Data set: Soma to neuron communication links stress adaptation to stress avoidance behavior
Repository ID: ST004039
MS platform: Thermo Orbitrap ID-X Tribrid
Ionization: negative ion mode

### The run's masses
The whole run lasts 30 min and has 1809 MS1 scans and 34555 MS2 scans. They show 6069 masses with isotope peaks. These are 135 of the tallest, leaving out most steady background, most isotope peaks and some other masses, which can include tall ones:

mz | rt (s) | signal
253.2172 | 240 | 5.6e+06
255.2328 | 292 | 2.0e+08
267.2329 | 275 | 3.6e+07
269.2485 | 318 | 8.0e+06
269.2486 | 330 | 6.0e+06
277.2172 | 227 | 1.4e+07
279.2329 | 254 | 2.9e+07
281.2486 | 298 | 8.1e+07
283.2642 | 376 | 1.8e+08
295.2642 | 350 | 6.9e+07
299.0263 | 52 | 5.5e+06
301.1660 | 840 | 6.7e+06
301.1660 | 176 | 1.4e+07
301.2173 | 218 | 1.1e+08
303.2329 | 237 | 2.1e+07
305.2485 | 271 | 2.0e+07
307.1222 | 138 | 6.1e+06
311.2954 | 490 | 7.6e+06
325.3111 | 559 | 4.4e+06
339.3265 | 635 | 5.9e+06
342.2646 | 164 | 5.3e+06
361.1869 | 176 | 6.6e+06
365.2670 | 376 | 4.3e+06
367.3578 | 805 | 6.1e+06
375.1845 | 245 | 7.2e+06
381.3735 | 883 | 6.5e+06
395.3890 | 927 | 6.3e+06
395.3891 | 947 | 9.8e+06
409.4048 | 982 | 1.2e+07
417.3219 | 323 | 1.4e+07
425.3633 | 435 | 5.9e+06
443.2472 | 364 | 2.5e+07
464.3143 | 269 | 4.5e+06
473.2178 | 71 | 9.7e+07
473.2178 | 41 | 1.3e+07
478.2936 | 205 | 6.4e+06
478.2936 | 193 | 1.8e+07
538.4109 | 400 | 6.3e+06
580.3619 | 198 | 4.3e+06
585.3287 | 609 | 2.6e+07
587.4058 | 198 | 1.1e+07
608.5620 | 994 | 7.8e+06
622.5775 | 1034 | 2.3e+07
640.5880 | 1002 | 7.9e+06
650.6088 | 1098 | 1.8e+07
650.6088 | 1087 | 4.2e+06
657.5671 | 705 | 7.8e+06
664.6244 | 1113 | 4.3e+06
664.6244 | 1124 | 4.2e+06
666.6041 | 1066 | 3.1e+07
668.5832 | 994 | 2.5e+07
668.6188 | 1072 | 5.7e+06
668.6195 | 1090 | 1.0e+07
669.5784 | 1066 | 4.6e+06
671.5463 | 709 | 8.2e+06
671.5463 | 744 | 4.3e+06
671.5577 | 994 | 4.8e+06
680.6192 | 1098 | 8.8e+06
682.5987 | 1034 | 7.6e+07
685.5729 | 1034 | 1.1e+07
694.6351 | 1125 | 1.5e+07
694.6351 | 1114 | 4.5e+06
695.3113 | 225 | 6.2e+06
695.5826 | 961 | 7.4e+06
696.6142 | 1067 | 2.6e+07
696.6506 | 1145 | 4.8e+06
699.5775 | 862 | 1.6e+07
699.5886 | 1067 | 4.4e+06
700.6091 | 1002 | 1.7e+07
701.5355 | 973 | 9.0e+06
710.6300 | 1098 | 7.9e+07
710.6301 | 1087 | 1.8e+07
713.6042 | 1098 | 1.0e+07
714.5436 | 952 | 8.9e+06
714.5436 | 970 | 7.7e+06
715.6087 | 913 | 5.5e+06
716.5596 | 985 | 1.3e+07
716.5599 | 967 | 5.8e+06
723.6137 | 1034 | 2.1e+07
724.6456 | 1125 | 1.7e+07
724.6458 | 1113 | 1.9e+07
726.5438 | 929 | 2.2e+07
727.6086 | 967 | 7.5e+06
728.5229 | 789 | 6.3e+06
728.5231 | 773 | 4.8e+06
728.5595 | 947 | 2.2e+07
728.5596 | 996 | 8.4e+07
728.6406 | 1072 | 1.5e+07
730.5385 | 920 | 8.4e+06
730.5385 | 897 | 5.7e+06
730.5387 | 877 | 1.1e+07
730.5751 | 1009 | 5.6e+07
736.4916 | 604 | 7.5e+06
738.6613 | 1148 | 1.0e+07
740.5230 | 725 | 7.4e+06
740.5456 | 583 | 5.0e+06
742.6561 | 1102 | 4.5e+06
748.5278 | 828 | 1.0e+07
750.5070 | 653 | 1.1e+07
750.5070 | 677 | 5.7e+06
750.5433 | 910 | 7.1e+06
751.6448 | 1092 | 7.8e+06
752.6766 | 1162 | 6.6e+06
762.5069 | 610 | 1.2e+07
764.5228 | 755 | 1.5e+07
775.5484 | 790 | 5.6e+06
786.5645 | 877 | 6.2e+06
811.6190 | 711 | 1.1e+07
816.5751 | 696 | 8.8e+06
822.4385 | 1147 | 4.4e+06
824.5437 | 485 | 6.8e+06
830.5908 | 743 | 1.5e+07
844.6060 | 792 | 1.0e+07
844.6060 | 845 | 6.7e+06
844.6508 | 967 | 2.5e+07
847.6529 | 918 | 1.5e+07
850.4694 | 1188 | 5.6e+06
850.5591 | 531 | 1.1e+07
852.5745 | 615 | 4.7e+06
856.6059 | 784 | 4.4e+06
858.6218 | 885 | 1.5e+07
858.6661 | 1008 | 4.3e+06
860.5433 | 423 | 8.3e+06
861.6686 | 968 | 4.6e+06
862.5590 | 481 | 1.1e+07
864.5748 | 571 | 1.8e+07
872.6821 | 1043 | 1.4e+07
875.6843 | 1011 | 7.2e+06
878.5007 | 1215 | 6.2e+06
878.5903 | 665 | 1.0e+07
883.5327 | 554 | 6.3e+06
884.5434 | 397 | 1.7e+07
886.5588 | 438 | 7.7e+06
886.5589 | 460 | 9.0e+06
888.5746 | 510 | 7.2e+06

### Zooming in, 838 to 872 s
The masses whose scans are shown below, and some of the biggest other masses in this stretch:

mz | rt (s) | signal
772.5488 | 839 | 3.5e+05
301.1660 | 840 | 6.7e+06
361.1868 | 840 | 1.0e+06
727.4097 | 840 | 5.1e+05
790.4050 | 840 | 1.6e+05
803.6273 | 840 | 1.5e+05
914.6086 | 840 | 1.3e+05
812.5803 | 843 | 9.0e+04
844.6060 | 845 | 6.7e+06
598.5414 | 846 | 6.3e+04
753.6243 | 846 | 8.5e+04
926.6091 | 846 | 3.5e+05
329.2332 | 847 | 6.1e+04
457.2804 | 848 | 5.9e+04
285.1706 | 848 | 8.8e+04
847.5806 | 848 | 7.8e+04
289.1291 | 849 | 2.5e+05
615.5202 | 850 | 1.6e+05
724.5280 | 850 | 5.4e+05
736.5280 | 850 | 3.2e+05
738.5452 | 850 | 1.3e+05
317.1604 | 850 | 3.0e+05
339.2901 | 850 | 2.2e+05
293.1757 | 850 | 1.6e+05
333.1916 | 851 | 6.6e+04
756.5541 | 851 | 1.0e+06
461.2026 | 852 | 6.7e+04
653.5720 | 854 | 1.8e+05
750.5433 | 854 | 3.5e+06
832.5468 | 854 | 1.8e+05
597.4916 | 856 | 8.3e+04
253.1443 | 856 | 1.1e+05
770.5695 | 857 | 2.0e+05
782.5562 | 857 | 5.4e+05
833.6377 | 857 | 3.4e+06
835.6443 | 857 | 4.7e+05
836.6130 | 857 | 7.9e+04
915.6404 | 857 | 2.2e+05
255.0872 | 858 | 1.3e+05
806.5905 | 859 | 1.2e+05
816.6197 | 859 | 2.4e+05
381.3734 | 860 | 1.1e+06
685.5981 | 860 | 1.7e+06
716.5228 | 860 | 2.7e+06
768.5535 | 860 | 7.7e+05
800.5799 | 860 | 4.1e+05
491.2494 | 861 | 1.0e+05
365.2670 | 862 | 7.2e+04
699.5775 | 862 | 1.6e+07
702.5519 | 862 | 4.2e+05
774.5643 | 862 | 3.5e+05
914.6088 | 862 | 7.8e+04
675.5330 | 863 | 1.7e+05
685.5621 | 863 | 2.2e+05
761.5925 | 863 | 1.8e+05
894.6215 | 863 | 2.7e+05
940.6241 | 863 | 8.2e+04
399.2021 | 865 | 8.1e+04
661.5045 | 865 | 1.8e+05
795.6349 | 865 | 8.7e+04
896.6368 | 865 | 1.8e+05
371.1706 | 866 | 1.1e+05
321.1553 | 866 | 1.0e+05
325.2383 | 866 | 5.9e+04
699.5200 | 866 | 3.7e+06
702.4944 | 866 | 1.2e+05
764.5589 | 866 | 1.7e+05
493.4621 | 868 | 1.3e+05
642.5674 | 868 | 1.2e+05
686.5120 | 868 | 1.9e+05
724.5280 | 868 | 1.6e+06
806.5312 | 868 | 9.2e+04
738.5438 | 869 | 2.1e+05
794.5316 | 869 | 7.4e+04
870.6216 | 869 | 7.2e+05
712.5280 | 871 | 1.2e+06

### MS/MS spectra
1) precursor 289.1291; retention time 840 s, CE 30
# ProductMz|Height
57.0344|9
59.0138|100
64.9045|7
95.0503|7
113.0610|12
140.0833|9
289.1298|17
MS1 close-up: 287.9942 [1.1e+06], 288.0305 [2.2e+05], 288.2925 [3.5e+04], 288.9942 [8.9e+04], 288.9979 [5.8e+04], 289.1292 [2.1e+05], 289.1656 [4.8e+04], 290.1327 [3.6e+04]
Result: Best ion formula, uncertain: C13H21O7-. Confidence 0.82. The spectrum may be mixed.
Annotated peaks: m/z 57.0344 C3H5O-; m/z 59.0138 C2H3O2-; m/z 95.0503 C6H7O- (loss of C7H14O6); m/z 113.0610 C6H9O2- (loss of C7H12O5); m/z 289.1298 precursor

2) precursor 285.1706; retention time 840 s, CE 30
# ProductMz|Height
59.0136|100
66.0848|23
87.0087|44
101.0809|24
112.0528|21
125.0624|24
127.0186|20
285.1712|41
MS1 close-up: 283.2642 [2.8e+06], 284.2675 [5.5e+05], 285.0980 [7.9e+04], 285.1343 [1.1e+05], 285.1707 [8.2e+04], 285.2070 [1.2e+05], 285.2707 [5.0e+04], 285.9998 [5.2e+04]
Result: Best ion formula, uncertain: C15H25O5-. Confidence 0.65. The spectrum may be mixed.
Annotated peaks: m/z 59.0136 C2H3O2-; m/z 87.0087 C3H3O3- (loss of C12H22O2); m/z 285.1712 precursor

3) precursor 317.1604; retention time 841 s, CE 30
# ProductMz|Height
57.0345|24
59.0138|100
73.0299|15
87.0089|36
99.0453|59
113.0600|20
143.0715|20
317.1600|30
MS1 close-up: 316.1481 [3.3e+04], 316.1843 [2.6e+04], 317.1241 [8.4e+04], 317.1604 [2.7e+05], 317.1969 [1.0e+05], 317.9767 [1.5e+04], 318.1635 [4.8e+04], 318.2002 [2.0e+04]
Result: The ion is C15H25O7-. Confidence 0.92.
Annotated peaks: m/z 57.0345 C3H5O-; m/z 59.0138 C2H3O2-; m/z 73.0299 C3H5O2-; m/z 87.0089 C3H3O3-; m/z 99.0453 C5H7O2-; m/z 113.0600 C6H9O2-; m/z 143.0715 C7H11O3- (loss of C8H14O4); m/z 317.1600 precursor

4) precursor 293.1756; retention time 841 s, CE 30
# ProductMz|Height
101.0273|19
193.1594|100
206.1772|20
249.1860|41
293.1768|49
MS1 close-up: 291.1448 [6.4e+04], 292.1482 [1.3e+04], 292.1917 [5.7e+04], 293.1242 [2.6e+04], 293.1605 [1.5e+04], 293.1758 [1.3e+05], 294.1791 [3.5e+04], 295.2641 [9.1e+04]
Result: Ion C17H25O4-, likely [M-H]- of C17H26O4; structure open. Confidence 0.88.
Annotated peaks: m/z 193.1594 C13H21O- (loss of C4H4O3); m/z 249.1860 C16H25O2- (loss of CO2); m/z 293.1768 precursor

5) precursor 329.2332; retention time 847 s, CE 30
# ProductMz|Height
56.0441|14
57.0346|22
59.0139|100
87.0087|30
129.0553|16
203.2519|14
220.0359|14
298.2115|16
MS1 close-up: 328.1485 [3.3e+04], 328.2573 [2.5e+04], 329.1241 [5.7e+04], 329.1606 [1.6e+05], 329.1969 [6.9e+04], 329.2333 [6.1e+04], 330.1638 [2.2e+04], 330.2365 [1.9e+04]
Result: Best ion formula, uncertain: C18H33O5-. Confidence 0.69. The spectrum may be mixed.
Annotated peaks: m/z 57.0346 C3H5O-; m/z 59.0139 C2H3O2-; m/z 87.0087 C3H3O3-; m/z 129.0553 C6H9O3-

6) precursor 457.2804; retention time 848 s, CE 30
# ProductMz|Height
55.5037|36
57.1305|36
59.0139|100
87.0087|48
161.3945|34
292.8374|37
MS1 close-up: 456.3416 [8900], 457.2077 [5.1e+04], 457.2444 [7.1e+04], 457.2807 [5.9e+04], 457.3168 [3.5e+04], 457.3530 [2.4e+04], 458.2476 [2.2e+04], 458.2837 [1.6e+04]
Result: Best ion formula, uncertain: C24H41O8-. Confidence 0.73. The spectrum may be mixed.
Annotated peaks: m/z 59.0139 C2H3O2-; m/z 87.0087 C3H3O3-

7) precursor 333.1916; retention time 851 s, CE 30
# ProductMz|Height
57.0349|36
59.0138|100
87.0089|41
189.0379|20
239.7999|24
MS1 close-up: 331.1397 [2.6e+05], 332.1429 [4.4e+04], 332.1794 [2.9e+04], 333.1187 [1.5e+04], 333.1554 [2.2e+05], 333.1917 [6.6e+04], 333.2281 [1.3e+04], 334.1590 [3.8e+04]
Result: The ion is C16H29O7-. Confidence 0.90.
Annotated peaks: m/z 57.0349 C3H5O-; m/z 59.0138 C2H3O2-; m/z 87.0089 C3H3O3-

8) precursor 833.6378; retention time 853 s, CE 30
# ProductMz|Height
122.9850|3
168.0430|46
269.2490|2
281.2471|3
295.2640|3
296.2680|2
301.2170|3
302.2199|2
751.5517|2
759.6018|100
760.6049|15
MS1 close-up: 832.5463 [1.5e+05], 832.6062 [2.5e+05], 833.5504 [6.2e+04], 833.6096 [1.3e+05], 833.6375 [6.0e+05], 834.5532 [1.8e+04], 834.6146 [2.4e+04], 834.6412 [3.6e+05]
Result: Probably SM 38:1;O3, C43H87N2O7P, as [M+CH3COO]-. Confidence 0.87.
Annotated peaks: m/z 168.0430 C4H11NO4P-; m/z 759.6018 C42H84N2O7P- (loss of C3H6O2)

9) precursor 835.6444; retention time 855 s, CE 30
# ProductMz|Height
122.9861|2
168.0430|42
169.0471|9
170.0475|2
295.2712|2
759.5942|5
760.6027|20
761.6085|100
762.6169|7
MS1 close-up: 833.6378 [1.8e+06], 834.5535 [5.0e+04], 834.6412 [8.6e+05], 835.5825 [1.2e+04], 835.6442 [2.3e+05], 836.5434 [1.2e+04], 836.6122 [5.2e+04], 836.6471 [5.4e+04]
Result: A weak lead: SM 38:1;O3, C43H87N2O7P, [M+CH3COO]-. What was isolated is the M+2 isotope of that ion. Confidence 0.64.

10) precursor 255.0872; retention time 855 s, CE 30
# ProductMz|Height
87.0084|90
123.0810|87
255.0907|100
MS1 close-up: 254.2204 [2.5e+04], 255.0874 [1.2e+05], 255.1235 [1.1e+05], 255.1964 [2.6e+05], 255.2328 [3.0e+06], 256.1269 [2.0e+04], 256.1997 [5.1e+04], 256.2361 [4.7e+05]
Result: The ion is C12H15O6-. Confidence 0.98.
Annotated peaks: m/z 87.0084 C3H3O3- (loss of C9H12O3); m/z 123.0810 C8H11O- (loss of C4H4O5)

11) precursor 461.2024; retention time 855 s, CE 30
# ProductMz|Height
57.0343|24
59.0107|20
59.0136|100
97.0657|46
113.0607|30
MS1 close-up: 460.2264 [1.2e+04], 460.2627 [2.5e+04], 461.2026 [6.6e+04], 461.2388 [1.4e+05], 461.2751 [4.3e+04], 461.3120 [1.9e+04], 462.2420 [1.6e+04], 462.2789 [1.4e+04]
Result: Best ion formula, uncertain: C21H33O11-. Confidence 0.72. The spectrum may be mixed.
Annotated peaks: m/z 57.0343 C3H5O-; m/z 59.0136 C2H3O2-; m/z 97.0657 C6H9O-; m/z 113.0607 C6H9O2-

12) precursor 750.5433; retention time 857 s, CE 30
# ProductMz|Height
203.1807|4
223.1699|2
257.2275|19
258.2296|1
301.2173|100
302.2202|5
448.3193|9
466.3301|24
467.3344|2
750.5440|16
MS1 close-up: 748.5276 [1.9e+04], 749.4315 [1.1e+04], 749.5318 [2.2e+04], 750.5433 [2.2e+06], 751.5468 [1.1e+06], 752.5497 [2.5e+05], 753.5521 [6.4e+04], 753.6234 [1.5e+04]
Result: The ion is C43H77NO7P-. Confidence 1.00. Class: Glycerophospholipids.
Annotated peaks: m/z 257.2275 C19H29-; m/z 301.2173 C20H29O2-; m/z 448.3193 C23H47NO5P-; m/z 466.3301 C23H49NO6P-; m/z 750.5440 precursor

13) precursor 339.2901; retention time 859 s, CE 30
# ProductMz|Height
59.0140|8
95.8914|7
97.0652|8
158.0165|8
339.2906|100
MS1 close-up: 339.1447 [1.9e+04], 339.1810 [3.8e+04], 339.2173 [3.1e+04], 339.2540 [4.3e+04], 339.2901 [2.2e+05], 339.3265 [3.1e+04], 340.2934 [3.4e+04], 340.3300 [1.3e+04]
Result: The ion is C21H39O3-. Confidence 0.96.
Annotated peaks: m/z 59.0140 C2H3O2-; m/z 97.0652 C6H9O-; m/z 339.2906 precursor

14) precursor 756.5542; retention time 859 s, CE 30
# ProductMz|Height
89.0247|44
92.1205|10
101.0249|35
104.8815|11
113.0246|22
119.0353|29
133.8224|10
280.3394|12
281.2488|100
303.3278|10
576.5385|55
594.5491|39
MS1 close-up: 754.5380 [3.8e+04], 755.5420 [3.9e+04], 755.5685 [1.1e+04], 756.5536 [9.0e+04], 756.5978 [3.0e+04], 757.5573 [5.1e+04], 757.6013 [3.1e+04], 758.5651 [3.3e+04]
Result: Best ion formula, uncertain: C42H79NO8P-.
Annotated peaks: m/z 89.0247 C3H5O3-; m/z 101.0249 C4H5O3-; m/z 113.0246 C5H5O3-; m/z 119.0353 C4H7O4-; m/z 281.2488 C18H33O2-

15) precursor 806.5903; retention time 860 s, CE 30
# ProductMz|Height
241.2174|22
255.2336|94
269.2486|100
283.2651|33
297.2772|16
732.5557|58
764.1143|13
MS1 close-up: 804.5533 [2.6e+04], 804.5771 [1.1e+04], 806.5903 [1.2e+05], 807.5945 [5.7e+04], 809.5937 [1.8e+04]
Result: phosphatidylcholine; PC 16:0_17:0; C41H82NO8P; [M+CH3COO]-.
Annotated peaks: m/z 241.2174 C15H29O2-; m/z 255.2336 C16H31O2-; m/z 269.2486 C17H33O2-; m/z 283.2651 C18H35O2-; m/z 732.5557 C40H79NO8P- (loss of C3H6O2)

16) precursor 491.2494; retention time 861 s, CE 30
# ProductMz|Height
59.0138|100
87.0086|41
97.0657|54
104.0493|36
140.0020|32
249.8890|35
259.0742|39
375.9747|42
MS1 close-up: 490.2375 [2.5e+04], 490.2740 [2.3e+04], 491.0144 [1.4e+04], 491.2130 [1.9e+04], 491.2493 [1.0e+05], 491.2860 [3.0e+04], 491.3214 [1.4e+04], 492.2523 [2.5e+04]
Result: The ion is C23H39O11-. Another ion of the same compound would help confirm this. Confidence 0.92.
Annotated peaks: m/z 59.0138 C2H3O2-; m/z 87.0086 C3H3O3-; m/z 97.0657 C6H9O-

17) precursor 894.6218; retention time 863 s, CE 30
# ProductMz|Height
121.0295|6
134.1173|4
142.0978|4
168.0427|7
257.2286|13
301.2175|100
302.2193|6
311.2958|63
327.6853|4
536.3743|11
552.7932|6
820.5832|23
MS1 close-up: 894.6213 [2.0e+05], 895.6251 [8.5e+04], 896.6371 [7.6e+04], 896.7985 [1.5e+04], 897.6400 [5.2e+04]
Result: [M+CH3COO]- of PC 20:0_20:5, C48H86NO8P (rule-based lipid annotation).
Annotated peaks: m/z 121.0295 C7H5O2-; m/z 168.0427 C4H11NO4P-; m/z 301.2175 C20H29O2-; m/z 311.2958 C20H39O2-

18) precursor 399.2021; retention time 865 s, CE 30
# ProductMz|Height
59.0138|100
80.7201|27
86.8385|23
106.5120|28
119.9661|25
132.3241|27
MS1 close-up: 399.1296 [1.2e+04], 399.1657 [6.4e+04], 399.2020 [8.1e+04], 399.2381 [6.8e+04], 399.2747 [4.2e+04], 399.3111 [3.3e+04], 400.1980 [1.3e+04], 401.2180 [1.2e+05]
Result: The ion is C20H31O8-. A better scan would help confirm this. Some main peaks are unassigned, so the spectrum may be mixed. The spectrum may be mixed.

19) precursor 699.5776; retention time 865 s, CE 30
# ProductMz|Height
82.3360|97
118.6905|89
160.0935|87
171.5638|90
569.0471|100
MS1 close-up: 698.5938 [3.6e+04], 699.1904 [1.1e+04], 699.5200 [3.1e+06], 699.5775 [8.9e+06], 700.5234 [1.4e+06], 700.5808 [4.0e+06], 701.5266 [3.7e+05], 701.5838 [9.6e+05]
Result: Likely inorganic or metal-containing ion. A better scan would help confirm this. Confidence 0.78.

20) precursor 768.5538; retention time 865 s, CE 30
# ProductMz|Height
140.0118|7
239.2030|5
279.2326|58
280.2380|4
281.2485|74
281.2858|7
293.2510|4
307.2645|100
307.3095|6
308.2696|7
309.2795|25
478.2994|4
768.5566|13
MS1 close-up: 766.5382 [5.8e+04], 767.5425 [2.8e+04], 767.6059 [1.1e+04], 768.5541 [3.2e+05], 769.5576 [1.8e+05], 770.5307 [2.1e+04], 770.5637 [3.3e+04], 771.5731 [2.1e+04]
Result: Level 3: PE 18:1_20:2 | C43H80NO8P | [M-H]-.
Annotated peaks: m/z 140.0118 C2H7NO4P-; m/z 279.2326 C18H31O2-; m/z 281.2485 C18H33O2-; m/z 281.2858 C19H37O-; m/z 307.2645 C20H35O2-; m/z 309.2795 C20H37O2-; m/z 768.5566 precursor

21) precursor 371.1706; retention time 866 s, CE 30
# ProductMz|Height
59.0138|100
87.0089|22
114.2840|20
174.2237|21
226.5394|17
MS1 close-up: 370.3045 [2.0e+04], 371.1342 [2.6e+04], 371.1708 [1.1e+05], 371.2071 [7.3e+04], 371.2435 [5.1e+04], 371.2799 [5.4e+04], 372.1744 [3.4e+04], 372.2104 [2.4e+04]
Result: The ion is C18H27O8-. Confidence 0.92. The spectrum may be mixed.
Annotated peaks: m/z 59.0138 C2H3O2-; m/z 87.0089 C3H3O3-

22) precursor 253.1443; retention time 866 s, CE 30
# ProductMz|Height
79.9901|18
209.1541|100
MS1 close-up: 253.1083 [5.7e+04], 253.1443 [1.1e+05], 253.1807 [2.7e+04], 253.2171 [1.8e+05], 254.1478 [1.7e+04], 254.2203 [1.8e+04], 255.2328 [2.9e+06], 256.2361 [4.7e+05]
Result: Ion C14H21O4-, likely [M-H]- of C14H22O4; structure open. Confidence 0.82. The spectrum may be mixed.
Annotated peaks: m/z 79.9901 C4O2-•; m/z 209.1541 C13H21O2- (loss of CO2)
Possible structures for C14H22O4 [M-H]- (probability): 0.14 C=C1C(=O)OC(CCCCCCCC)C1C(=O)O; 0.86 none of these

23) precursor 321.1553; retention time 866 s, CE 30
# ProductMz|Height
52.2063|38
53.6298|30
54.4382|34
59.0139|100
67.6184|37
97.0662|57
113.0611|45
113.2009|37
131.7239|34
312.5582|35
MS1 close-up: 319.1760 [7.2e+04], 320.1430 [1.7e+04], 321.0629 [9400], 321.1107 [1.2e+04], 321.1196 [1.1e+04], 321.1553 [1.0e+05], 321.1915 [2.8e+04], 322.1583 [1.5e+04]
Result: Best ion formula, uncertain: C14H25O8-. A better scan would help confirm this. Some main peaks are unassigned, so the spectrum may be mixed.

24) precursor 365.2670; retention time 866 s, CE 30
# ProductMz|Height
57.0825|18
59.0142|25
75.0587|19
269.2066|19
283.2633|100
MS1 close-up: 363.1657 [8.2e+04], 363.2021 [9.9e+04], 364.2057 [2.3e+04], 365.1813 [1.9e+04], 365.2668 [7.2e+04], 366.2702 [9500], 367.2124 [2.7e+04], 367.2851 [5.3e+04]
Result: Best ion formula, uncertain: C20H38NaO4-. Another ion of the same compound would help confirm this. Confidence 0.84.
Annotated peaks: m/z 59.0142 C2H3O2-; m/z 283.2633 C18H35O2- (loss of C2H3NaO2)

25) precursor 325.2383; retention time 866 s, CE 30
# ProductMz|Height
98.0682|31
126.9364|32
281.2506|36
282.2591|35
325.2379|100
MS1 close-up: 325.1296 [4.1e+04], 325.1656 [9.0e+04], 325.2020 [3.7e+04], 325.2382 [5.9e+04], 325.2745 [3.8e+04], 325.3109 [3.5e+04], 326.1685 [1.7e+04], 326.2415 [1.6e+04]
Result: Best ion formula, uncertain: C19H33O4-. A better scan would help confirm this. The spectrum may be mixed.

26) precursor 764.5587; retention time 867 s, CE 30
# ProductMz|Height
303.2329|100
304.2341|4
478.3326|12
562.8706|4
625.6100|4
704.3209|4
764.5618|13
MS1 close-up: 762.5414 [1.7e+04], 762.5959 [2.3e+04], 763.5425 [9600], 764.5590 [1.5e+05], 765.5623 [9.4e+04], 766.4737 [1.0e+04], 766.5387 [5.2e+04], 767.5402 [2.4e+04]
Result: Ion C44H79NO7P-, likely [M-H]- of C44H80NO7P; structure open. Confidence 0.84. Class: Glycerophospholipids. A better scan would help confirm this.
Annotated peaks: m/z 303.2329 C20H31O2-; m/z 764.5618 precursor

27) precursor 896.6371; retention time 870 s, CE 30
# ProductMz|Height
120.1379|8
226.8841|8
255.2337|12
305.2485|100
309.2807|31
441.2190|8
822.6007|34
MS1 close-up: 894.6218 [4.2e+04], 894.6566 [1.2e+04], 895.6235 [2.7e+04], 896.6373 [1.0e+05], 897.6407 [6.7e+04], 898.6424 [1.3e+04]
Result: Level 3: PC 20:1_20:3 | C48H88NO8P | [M+CH3COO]-.
Annotated peaks: m/z 255.2337 C16H31O2-; m/z 305.2485 C20H33O2-; m/z 309.2807 C20H37O2-; m/z 441.2190 C26H34O4P-; m/z 822.6007 C47H85NO8P- (loss of C3H6O2)

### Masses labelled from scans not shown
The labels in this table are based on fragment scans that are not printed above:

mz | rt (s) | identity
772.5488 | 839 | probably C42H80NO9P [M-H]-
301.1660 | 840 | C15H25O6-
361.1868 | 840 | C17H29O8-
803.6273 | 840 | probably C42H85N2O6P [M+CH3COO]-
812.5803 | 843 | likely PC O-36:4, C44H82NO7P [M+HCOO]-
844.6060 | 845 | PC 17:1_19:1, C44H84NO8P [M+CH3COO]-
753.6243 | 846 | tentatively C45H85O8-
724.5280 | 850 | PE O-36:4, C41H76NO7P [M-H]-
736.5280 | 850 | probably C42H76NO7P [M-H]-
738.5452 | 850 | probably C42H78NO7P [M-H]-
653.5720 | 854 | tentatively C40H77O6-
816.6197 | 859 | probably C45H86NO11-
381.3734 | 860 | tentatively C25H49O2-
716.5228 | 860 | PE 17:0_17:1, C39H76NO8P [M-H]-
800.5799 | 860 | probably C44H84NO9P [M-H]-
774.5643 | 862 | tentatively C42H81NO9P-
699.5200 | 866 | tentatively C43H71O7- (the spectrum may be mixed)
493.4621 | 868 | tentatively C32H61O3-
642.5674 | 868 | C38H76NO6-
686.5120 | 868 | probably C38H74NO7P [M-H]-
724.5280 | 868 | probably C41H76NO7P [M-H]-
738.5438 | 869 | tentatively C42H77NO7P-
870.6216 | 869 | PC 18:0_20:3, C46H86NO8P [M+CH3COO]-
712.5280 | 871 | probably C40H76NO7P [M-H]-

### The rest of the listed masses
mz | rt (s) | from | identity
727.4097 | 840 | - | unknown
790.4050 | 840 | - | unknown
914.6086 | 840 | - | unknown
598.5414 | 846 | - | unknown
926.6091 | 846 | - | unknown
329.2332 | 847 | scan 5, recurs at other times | tentatively C18H33O5- (the spectrum may be mixed) (perhaps background, or a peak's tail)
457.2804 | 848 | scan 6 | tentatively C24H41O8- (the spectrum may be mixed)
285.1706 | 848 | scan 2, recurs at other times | tentatively C15H25O5- (the spectrum may be mixed) (perhaps background, or a peak's tail)
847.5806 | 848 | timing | probably [M+NO3]- of the molecule that gives 844.6060 (PC 17:1_19:1)
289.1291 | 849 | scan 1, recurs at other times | tentatively C13H21O7- (the spectrum may be mixed) (perhaps background, or a peak's tail)
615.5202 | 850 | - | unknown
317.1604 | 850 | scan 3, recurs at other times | C15H25O7- (perhaps background, or a peak's tail)
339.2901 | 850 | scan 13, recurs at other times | C21H39O3- (perhaps background, or a peak's tail)
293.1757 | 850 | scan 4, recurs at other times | probably C17H26O4 [M-H]- (perhaps background, or a peak's tail)
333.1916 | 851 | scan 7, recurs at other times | C16H29O7- (perhaps background, or a peak's tail)
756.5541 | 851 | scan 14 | tentatively C42H79NO8P-
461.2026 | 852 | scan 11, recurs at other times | tentatively C21H33O11- (the spectrum may be mixed) (perhaps background, or a peak's tail)
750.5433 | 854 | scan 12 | C43H77NO7P-
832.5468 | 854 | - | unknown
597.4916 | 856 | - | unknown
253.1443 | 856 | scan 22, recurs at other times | probably C14H22O4 [M-H]- (the spectrum may be mixed) (perhaps background, or a peak's tail)
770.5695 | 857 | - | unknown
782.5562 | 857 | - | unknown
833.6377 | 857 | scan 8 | likely SM 38:1;O3, C43H87N2O7P [M+CH3COO]-
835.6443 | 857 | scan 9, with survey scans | probably an isotope peak of 833.6377
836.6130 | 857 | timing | probably [M+NO3]- of the molecule that gives 833.6377 (likely SM 38:1;O3)
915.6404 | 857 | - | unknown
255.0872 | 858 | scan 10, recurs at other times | C12H15O6- (perhaps background, or a peak's tail)
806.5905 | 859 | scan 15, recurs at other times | PC 16:0_17:0, C41H82NO8P [M+CH3COO]- (perhaps background, or a peak's tail)
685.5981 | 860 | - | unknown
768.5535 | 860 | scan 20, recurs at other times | PE 18:1_20:2, C43H80NO8P [M-H]- (perhaps background, or a peak's tail)
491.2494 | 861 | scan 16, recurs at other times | probably C23H39O11- (perhaps background, or a peak's tail)
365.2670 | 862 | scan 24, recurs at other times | tentatively C20H38NaO4- (perhaps background, or a peak's tail)
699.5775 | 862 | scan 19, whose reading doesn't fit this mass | unknown
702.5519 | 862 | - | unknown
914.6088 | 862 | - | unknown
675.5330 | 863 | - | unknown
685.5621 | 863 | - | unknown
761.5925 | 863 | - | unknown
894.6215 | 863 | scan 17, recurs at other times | PC 20:0_20:5, C48H86NO8P [M+CH3COO]- (perhaps background, or a peak's tail)
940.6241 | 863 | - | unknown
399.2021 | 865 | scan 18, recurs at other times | probably C20H31O8- (the spectrum may be mixed) (perhaps background, or a peak's tail)
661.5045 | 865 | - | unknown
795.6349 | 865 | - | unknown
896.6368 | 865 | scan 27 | PC 20:1_20:3, C48H88NO8P [M+CH3COO]-
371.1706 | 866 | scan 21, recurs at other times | C18H27O8- (the spectrum may be mixed) (perhaps background, or a peak's tail)
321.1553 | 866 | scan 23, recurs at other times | tentatively C14H25O8- (the spectrum may be mixed) (perhaps background, or a peak's tail)
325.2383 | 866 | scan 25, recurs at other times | tentatively C19H33O4- (the spectrum may be mixed) (perhaps background, or a peak's tail)
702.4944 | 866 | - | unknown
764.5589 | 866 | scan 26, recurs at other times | probably C44H80NO7P [M-H]- (perhaps background, or a peak's tail)
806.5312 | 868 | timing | probably [M-H+CH3COONa]- of the molecule that gives 724.5280 (C41H76NO7P)
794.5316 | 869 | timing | probably [M-H+CH3COONa]- of the molecule that gives 712.5280 (C40H76NO7P)

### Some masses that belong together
- At 845 s, 2 masses probably come from one molecule, PC 17:1_19:1 (C44H84NO8P): 844.6060 [M+CH3COO]- and 847.5806 [M+NO3]-.
- At 857 s, 2 masses probably come from one molecule, likely SM 38:1;O3 (C43H87N2O7P): 833.6377 [M+CH3COO]- and 836.6130 [M+NO3]-.
- At 868 s, 2 masses probably come from one molecule, C41H76NO7P: 724.5280 [M-H]- and 806.5312 [M-H+CH3COONa]-.
- At 871 s, 2 masses probably come from one molecule, C40H76NO7P: 712.5280 [M-H]- and 794.5316 [M-H+CH3COONa]-.